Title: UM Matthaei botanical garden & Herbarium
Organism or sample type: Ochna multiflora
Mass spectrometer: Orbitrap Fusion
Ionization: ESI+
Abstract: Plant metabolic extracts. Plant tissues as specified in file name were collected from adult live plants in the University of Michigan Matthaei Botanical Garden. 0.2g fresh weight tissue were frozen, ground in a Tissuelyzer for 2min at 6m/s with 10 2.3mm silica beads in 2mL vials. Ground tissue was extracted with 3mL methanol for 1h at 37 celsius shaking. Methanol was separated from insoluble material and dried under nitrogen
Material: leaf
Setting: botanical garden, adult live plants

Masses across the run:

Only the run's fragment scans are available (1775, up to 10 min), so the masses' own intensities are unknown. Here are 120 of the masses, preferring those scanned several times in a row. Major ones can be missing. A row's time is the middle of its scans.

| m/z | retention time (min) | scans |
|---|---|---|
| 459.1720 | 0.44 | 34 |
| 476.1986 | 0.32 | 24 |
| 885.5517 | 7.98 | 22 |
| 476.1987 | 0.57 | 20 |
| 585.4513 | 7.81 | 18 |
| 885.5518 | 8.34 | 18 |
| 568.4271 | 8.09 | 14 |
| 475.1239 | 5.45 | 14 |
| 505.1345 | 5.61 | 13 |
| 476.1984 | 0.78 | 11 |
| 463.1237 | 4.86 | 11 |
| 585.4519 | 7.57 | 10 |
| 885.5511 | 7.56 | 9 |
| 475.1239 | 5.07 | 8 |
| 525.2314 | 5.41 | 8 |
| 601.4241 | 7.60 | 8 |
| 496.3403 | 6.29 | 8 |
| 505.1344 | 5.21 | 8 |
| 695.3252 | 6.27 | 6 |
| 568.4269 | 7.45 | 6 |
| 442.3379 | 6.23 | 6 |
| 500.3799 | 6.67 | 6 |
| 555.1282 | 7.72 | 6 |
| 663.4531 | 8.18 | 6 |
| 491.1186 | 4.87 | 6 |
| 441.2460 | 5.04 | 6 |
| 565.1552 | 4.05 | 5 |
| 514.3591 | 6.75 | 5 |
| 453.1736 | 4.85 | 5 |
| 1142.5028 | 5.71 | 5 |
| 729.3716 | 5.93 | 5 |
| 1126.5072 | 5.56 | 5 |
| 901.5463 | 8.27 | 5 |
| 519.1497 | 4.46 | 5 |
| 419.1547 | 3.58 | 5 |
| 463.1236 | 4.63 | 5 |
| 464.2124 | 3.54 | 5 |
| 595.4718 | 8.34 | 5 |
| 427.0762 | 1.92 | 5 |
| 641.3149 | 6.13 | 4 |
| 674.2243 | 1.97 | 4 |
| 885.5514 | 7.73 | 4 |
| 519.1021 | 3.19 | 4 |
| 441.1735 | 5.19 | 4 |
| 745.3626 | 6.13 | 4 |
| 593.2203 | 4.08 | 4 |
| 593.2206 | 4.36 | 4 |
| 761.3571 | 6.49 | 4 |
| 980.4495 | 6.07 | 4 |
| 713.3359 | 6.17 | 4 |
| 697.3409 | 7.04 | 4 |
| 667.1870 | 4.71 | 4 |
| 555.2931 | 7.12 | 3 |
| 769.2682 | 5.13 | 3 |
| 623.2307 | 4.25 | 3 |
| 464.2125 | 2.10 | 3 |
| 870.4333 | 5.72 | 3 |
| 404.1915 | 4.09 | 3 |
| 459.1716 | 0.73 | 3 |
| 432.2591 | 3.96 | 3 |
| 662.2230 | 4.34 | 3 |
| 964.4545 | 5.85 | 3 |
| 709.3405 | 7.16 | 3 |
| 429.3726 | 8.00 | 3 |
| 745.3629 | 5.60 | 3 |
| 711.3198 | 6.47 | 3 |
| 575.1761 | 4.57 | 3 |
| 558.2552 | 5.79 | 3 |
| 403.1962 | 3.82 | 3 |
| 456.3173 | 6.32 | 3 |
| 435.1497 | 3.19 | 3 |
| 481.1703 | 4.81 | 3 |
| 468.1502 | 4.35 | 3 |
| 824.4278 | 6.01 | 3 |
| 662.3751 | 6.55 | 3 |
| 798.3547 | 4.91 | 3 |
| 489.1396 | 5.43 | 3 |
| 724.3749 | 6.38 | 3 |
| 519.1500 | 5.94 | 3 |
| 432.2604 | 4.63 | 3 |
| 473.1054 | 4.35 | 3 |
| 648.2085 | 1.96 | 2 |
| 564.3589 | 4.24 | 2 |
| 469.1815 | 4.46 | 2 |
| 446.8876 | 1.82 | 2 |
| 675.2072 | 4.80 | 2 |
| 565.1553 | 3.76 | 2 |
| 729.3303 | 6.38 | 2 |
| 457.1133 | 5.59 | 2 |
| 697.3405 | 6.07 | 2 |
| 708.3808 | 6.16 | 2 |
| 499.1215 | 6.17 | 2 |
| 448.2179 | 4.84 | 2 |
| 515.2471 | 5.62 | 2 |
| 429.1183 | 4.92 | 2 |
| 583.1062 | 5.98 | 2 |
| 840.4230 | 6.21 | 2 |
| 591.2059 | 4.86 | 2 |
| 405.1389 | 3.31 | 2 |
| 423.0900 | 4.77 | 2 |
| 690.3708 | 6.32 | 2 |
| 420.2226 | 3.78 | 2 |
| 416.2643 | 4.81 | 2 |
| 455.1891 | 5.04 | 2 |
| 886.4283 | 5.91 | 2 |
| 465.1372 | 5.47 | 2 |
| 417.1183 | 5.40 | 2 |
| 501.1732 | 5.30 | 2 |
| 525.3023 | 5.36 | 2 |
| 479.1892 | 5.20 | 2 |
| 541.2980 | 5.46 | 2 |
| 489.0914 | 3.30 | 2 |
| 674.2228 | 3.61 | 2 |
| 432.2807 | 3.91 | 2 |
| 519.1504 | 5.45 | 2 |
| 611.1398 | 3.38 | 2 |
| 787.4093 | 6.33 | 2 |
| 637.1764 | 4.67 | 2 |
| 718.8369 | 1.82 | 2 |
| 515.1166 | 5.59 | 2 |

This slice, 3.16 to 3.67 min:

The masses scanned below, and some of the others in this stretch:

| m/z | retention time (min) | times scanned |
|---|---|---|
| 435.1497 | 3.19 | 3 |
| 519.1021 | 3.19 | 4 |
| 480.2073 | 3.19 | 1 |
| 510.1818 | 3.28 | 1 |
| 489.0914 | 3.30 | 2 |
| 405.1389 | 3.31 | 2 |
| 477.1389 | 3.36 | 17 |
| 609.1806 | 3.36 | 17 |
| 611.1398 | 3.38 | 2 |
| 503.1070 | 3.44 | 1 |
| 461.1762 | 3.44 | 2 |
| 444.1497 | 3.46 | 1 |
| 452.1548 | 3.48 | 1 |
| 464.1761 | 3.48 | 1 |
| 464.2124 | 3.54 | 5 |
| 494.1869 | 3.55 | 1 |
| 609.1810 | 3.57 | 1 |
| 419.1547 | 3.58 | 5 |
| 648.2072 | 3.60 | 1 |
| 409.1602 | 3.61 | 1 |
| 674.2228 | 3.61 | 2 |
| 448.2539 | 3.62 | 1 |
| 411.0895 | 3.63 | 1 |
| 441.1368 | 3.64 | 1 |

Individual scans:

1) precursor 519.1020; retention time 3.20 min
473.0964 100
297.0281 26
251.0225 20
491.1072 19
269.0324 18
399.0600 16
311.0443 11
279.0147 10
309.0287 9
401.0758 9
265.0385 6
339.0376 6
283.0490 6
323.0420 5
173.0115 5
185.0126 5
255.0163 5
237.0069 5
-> Mass differences fit CO to 491.1072, CH2O2 to 473.0964. Candidate ion formulas, none certain: C20H24ClN2O12+, score 0.13. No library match.

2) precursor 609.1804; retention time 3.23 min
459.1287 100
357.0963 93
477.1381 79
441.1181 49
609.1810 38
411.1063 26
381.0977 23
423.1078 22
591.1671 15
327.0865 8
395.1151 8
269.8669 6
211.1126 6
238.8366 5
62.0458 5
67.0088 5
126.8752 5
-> Ion C28H33O15+, likely [M+H]+ of C28H32O15; structure open. Class: Flavonoids.
Assigned peaks: m/z 609.1810 C28H33O15+ (precursor); m/z 459.1287 C23H23O10+; m/z 441.1181 C23H21O9+; m/z 395.1151 C22H19O7+; m/z 381.0977 C21H17O7+; m/z 357.0963 C19H17O7+; m/z 327.0865 C18H15O6+; m/z 211.1126 C15H15O+

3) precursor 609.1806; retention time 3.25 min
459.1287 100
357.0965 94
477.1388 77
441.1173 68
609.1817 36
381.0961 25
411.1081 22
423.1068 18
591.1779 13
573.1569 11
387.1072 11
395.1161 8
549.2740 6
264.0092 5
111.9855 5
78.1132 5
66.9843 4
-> Ion C28H33O15+, likely [M+H]+ of C28H32O15; structure open. Class: Flavonoids.
Assigned peaks: m/z 609.1817 C28H33O15+ (precursor); m/z 477.1388 C23H25O11+; m/z 459.1287 C23H23O10+; m/z 441.1173 C23H21O9+; m/z 411.1081 C22H19O8+; m/z 387.1072 C20H19O8+; m/z 381.0961 C21H17O7+; m/z 357.0965 C19H17O7+

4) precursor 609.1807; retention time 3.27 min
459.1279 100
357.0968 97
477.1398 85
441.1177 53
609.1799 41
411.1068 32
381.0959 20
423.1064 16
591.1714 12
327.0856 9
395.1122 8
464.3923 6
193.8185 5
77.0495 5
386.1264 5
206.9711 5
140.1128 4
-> Ion C28H33O15+, likely [M+H]+ of C28H32O15; structure open.
Assigned peaks: m/z 609.1799 C28H33O15+ (precursor); m/z 591.1714 C28H31O14+; m/z 477.1398 C23H25O11+; m/z 459.1279 C23H23O10+; m/z 441.1177 C23H21O9+; m/z 411.1068 C22H19O8+; m/z 395.1122 C22H19O7+; m/z 357.0968 C19H17O7+

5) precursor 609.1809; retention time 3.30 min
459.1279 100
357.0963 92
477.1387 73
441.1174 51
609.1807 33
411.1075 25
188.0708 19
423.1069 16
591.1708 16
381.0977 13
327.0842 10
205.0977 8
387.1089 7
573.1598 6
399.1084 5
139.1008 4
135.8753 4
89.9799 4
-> Ion C28H33O15+, likely [M+H]+ of C28H32O15; structure open. Class: Flavonoids.
Assigned peaks: m/z 609.1807 C28H33O15+ (precursor); m/z 591.1708 C28H31O14+; m/z 573.1598 C28H29O13+; m/z 477.1387 C23H25O11+; m/z 459.1279 C23H23O10+; m/z 441.1174 C23H21O9+; m/z 411.1075 C22H19O8+; m/z 399.1084 C21H19O8+; m/z 387.1089 C20H19O8+; m/z 381.0977 C21H17O7+; m/z 357.0963 C19H17O7+

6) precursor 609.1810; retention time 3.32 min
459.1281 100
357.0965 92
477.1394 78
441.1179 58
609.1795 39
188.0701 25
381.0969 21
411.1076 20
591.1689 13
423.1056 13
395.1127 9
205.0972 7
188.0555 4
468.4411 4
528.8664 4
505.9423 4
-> Ion C28H33O15+, likely [M+H]+ of C28H32O15; structure open.
Assigned peaks: m/z 609.1795 C28H33O15+ (precursor); m/z 477.1394 C23H25O11+; m/z 459.1281 C23H23O10+; m/z 441.1179 C23H21O9+; m/z 411.1076 C22H19O8+; m/z 395.1127 C22H19O7+; m/z 381.0969 C21H17O7+; m/z 357.0965 C19H17O7+

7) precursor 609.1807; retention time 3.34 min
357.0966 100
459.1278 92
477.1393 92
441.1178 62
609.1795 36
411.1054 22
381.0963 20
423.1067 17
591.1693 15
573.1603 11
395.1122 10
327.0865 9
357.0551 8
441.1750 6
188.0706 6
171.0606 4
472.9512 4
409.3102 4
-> Ion C28H33O15+, likely [M+H]+ of C28H32O15; structure open. Class: Flavonoids.
Assigned peaks: m/z 609.1795 C28H33O15+ (precursor); m/z 573.1603 C28H29O13+; m/z 477.1393 C23H25O11+; m/z 459.1278 C23H23O10+; m/z 441.1750 C21H29O10+; m/z 441.1178 C23H21O9+; m/z 395.1122 C22H19O7+; m/z 381.0963 C21H17O7+; m/z 357.0966 C19H17O7+; m/z 327.0865 C18H15O6+

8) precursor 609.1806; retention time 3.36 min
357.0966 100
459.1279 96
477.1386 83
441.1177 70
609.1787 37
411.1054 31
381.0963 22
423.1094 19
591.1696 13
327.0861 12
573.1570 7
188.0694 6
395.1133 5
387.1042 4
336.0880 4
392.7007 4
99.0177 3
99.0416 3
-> Ion C28H33O15+, likely [M+H]+ of C28H32O15; structure open. Class: Flavonoids.
Assigned peaks: m/z 609.1787 C28H33O15+ (precursor); m/z 477.1386 C23H25O11+; m/z 459.1279 C23H23O10+; m/z 441.1177 C23H21O9+; m/z 395.1133 C22H19O7+; m/z 381.0963 C21H17O7+; m/z 357.0966 C19H17O7+; m/z 327.0861 C18H15O6+

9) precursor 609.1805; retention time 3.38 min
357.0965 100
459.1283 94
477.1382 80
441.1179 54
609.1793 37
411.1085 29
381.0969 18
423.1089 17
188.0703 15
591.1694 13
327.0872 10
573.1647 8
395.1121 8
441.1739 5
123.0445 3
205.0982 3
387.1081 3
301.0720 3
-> Ion C28H33O15+, likely [M+H]+ of C28H32O15; structure open.
Assigned peaks: m/z 609.1793 C28H33O15+ (precursor); m/z 477.1382 C23H25O11+; m/z 459.1283 C23H23O10+; m/z 441.1179 C23H21O9+; m/z 411.1085 C22H19O8+; m/z 395.1121 C22H19O7+; m/z 381.0969 C21H17O7+; m/z 357.0965 C19H17O7+; m/z 327.0872 C18H15O6+

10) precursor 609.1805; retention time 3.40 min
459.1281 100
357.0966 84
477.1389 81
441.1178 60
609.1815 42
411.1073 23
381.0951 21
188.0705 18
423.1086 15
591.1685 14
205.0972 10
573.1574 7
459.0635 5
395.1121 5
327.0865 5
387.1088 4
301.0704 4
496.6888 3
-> Ion C28H33O15+, likely [M+H]+ of C28H32O15; structure open.
Assigned peaks: m/z 609.1815 C28H33O15+ (precursor); m/z 477.1389 C23H25O11+; m/z 459.1281 C23H23O10+; m/z 441.1178 C23H21O9+; m/z 411.1073 C22H19O8+; m/z 395.1121 C22H19O7+; m/z 387.1088 C20H19O8+; m/z 357.0966 C19H17O7+; m/z 327.0865 C18H15O6+; m/z 301.0704 C16H13O6+

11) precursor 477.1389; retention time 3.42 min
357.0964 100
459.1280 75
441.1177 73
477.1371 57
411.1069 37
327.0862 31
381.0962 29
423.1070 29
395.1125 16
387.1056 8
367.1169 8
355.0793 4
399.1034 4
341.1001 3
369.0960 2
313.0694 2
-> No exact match. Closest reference: Scoparin, COc1cc(-c2cc(=O)c3c(O)cc(O)c(C4OC(CO)C(O)C(O)C4O)c3o2)ccc1O ([M+H]+ 463.1235), shifted by +14.0157 (+CH2). That gives C23H24O11 ([M+H]+). Suggests one more CH2 (methylated form or homolog). Treat the relationship as a lead only.
Assigned peaks: m/z 477.1371 C23H25O11+ (precursor); m/z 459.1280 C23H23O10+; m/z 441.1177 C23H21O9+; m/z 423.1070 C23H19O8+; m/z 411.1069 C22H19O8+; m/z 395.1125 C22H19O7+; m/z 381.0962 C21H17O7+; m/z 367.1169 C21H19O6+; m/z 357.0964 C19H17O7+; m/z 327.0862 C18H15O6+

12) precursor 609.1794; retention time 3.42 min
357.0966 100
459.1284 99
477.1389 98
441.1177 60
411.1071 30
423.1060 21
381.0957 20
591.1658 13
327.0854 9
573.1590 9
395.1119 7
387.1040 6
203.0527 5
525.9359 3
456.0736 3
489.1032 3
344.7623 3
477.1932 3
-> Ion C28H33O15+, likely [M+H]+ of C28H32O15; structure open. Class: Flavonoids.
Assigned peaks: m/z 477.1389 C23H25O11+; m/z 459.1284 C23H23O10+; m/z 441.1177 C23H21O9+; m/z 411.1071 C22H19O8+; m/z 395.1119 C22H19O7+; m/z 357.0966 C19H17O7+

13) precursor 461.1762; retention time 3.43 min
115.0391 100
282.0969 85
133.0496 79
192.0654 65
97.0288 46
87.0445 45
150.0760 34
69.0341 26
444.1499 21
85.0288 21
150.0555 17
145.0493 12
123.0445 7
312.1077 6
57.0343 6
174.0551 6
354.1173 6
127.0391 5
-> The ion is C19H29N2O11+.
Assigned peaks: m/z 444.1499 C19H26NO11+; m/z 312.1077 C14H18NO7+; m/z 282.0969 C13H16NO6+; m/z 192.0654 C10H10NO3+; m/z 174.0551 C10H8NO2+; m/z 150.0760 C5H12NO4+; m/z 150.0555 C8H8NO2+; m/z 145.0493 C6H9O4+; m/z 133.0496 C5H9O4+; m/z 127.0391 C6H7O3+; m/z 123.0445 C7H7O2+; m/z 115.0391 C5H7O3+; m/z 97.0288 C5H5O2+; m/z 87.0445 C4H7O2+; m/z 85.0288 C4H5O2+; m/z 69.0341 C4H5O+; m/z 57.0343 C3H5O+

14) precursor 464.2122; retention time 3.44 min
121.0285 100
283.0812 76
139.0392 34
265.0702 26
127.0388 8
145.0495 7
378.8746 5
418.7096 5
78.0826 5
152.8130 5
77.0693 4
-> Ion C20H34NO11+, likely [M+NH4]+ of C20H30O11; structure open.
Assigned peaks: m/z 145.0495 C6H9O4+; m/z 139.0392 C7H7O3+; m/z 127.0388 C6H7O3+; m/z 121.0285 C7H5O2+

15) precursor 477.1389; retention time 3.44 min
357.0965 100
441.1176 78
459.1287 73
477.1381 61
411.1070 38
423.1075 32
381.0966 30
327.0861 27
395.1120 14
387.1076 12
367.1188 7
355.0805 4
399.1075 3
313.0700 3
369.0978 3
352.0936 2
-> The ion is C23H25O11+.
Assigned peaks: m/z 477.1381 C23H25O11+ (precursor); m/z 459.1287 C23H23O10+; m/z 441.1176 C23H21O9+; m/z 423.1075 C23H19O8+; m/z 411.1070 C22H19O8+; m/z 395.1120 C22H19O7+; m/z 387.1076 C20H19O8+; m/z 381.0966 C21H17O7+; m/z 367.1188 C21H19O6+; m/z 357.0965 C19H17O7+; m/z 327.0861 C18H15O6+

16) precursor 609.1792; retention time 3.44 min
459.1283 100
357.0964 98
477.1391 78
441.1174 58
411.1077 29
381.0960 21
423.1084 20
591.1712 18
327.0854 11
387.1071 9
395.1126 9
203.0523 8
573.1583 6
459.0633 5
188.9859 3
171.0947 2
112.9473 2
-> Ion C28H33O15+, likely [M+H]+ of C28H32O15; structure open. Class: Flavonoids.
Assigned peaks: m/z 591.1712 C28H31O14+; m/z 477.1391 C23H25O11+; m/z 459.1283 C23H23O10+; m/z 441.1174 C23H21O9+; m/z 411.1077 C22H19O8+; m/z 395.1126 C22H19O7+; m/z 387.1071 C20H19O8+; m/z 357.0964 C19H17O7+

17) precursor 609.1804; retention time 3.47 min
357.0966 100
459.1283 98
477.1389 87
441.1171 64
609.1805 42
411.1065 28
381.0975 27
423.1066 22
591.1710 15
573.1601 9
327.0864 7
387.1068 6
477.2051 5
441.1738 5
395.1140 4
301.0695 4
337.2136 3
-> Ion C28H33O15+, likely [M+H]+ of C28H32O15; structure open. Class: Flavonoids.
Assigned peaks: m/z 609.1805 C28H33O15+ (precursor); m/z 591.1710 C28H31O14+; m/z 573.1601 C28H29O13+; m/z 477.1389 C23H25O11+; m/z 459.1283 C23H23O10+; m/z 441.1171 C23H21O9+; m/z 395.1140 C22H19O7+; m/z 387.1068 C20H19O8+; m/z 381.0975 C21H17O7+; m/z 357.0966 C19H17O7+; m/z 327.0864 C18H15O6+

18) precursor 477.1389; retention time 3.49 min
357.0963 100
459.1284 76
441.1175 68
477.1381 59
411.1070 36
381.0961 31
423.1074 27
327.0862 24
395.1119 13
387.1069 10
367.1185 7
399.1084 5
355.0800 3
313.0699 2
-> The ion is C23H25O11+.
Assigned peaks: m/z 477.1381 C23H25O11+ (precursor); m/z 459.1284 C23H23O10+; m/z 441.1175 C23H21O9+; m/z 423.1074 C23H19O8+; m/z 411.1070 C22H19O8+; m/z 399.1084 C21H19O8+; m/z 395.1119 C22H19O7+; m/z 387.1069 C20H19O8+; m/z 381.0961 C21H17O7+; m/z 367.1185 C21H19O6+; m/z 357.0963 C19H17O7+; m/z 327.0862 C18H15O6+

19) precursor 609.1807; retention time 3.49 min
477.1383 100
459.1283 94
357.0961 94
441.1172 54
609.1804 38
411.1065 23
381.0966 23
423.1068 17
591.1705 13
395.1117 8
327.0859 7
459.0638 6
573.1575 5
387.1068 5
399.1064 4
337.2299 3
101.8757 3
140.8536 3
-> Ion C28H33O15+, likely [M+H]+ of C28H32O15; structure open. Class: Flavonoids.
Assigned peaks: m/z 609.1804 C28H33O15+ (precursor); m/z 591.1705 C28H31O14+; m/z 477.1383 C23H25O11+; m/z 459.1283 C23H23O10+; m/z 441.1172 C23H21O9+; m/z 395.1117 C22H19O7+; m/z 387.1068 C20H19O8+; m/z 381.0966 C21H17O7+; m/z 327.0859 C18H15O6+

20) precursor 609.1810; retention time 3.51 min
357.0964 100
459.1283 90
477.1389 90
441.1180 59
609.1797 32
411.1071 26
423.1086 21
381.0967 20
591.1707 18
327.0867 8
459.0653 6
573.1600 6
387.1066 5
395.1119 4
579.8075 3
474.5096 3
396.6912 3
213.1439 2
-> Ion C28H33O15+, likely [M+H]+ of C28H32O15; structure open. Class: Flavonoids.
Assigned peaks: m/z 609.1797 C28H33O15+ (precursor); m/z 591.1707 C28H31O14+; m/z 573.1600 C28H29O13+; m/z 477.1389 C23H25O11+; m/z 459.1283 C23H23O10+; m/z 441.1180 C23H21O9+; m/z 411.1071 C22H19O8+; m/z 381.0967 C21H17O7+; m/z 357.0964 C19H17O7+; m/z 327.0867 C18H15O6+

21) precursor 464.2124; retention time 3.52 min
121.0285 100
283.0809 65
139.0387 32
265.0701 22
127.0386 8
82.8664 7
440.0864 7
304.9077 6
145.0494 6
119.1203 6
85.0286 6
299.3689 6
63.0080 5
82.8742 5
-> Ion C20H34NO11+, likely [M+NH4]+ of C20H30O11; structure open.
Assigned peaks: m/z 145.0494 C6H9O4+; m/z 139.0387 C7H7O3+; m/z 127.0386 C6H7O3+; m/z 121.0285 C7H5O2+; m/z 85.0286 C4H5O2+; m/z 63.0080 CH3O3+

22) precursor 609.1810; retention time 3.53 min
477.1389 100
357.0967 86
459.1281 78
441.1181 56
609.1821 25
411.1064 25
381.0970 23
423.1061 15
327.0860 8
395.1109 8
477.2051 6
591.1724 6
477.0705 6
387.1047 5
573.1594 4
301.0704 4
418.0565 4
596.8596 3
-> Ion C28H33O15+, likely [M+H]+ of C28H32O15; structure open.
Assigned peaks: m/z 609.1821 C28H33O15+ (precursor); m/z 591.1724 C28H31O14+; m/z 573.1594 C28H29O13+; m/z 477.1389 C23H25O11+; m/z 459.1281 C23H23O10+; m/z 441.1181 C23H21O9+; m/z 381.0970 C21H17O7+; m/z 357.0967 C19H17O7+; m/z 327.0860 C18H15O6+

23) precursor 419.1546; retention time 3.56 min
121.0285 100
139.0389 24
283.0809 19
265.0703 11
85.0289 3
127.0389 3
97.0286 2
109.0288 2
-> Ion C18H27O11+, likely [M+H]+ of C18H26O11; structure open. Class: Fatty Acyls.
Possible structures for C18H26O11 [M+H]+ (probability): 0.21 CC(O)(COC1OC(COC(=O)c2ccc(O)cc2)C(O)C(O)C1O)C(O)CO; 0.79 other
Assigned peaks: m/z 283.0809 C13H15O7+; m/z 139.0389 C7H7O3+; m/z 121.0285 C7H5O2+

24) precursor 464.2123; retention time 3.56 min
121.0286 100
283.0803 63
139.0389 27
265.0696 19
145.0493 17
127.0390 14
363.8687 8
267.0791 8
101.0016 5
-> Ion C20H34NO11+, likely [M+NH4]+ of C20H30O11; structure open.
Assigned peaks: m/z 145.0493 C6H9O4+; m/z 139.0389 C7H7O3+; m/z 127.0390 C6H7O3+; m/z 121.0286 C7H5O2+

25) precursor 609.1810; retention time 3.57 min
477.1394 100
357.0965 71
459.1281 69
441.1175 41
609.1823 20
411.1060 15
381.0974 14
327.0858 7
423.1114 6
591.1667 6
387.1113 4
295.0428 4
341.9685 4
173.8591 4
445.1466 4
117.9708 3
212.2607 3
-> Ion C28H33O15+, likely [M+H]+ of C28H32O15; structure open.
Assigned peaks: m/z 609.1823 C28H33O15+ (precursor); m/z 477.1394 C23H25O11+; m/z 459.1281 C23H23O10+; m/z 441.1175 C23H21O9+; m/z 381.0974 C21H17O7+; m/z 357.0965 C19H17O7+; m/z 327.0858 C18H15O6+

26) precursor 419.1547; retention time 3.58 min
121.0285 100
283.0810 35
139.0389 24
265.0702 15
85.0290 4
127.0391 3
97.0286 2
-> Ion C18H27O11+, likely [M+H]+ of C18H26O11; structure open. Class: Fatty Acyls.
Possible structures for C18H26O11 [M+H]+ (probability): 0.21 CC(O)(COC1OC(COC(=O)c2ccc(O)cc2)C(O)C(O)C1O)C(O)CO; 0.79 other
Assigned peaks: m/z 283.0810 C13H15O7+; m/z 139.0389 C7H7O3+; m/z 121.0285 C7H5O2+

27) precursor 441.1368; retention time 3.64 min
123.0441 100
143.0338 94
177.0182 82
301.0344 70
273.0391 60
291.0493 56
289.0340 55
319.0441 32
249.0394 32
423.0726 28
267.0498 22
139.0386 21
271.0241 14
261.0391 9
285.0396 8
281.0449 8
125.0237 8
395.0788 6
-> Comes out with scan 23, and together they fit one molecule, C18H26O11, as [M+H]+ there and [M+Na]+ here. Going by this scan only: Fragments with one fitting formula: 125.0237 C6H5O3+, 123.0441 C7H7O2+. No confident formula. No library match.

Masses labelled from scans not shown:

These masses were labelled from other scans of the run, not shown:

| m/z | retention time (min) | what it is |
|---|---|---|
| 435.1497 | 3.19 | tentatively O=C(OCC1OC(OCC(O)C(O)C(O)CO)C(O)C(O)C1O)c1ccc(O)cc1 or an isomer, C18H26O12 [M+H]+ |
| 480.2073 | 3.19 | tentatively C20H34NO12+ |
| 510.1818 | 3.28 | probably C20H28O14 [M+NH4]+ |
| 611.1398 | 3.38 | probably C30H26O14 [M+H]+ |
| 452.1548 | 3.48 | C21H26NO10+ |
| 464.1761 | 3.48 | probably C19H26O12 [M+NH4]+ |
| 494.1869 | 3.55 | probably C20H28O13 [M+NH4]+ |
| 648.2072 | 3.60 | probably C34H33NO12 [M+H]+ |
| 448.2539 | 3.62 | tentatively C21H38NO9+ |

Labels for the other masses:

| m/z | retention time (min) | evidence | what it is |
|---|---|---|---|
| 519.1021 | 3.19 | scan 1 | no label |
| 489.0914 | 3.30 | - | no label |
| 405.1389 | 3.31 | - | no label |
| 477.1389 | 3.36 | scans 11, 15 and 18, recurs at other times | probably C23H24O11 [M+H]+ (perhaps background, or a peak's tail) |
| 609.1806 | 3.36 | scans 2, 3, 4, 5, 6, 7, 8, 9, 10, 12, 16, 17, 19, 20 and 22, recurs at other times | probably C28H32O15 [M+H]+ (perhaps background, or a peak's tail) |
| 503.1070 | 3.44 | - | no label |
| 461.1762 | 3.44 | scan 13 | C19H29N2O11+ |
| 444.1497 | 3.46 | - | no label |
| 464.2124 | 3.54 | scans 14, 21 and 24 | probably C20H30O11 [M+NH4]+ |
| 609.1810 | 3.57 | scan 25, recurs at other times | probably C28H32O15 [M+H]+ (perhaps background, or a peak's tail) |
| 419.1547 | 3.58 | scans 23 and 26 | probably C18H26O11 [M+H]+ |
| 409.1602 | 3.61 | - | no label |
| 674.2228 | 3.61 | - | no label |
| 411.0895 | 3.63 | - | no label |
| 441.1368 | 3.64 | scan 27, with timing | probably [M+Na]+ of the molecule that gives 419.1547 (C18H26O11) |

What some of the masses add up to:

- At 3.58 min, 2 masses probably come from one molecule, C18H26O11: 419.1547 [M+H]+ and 441.1368 [M+Na]+.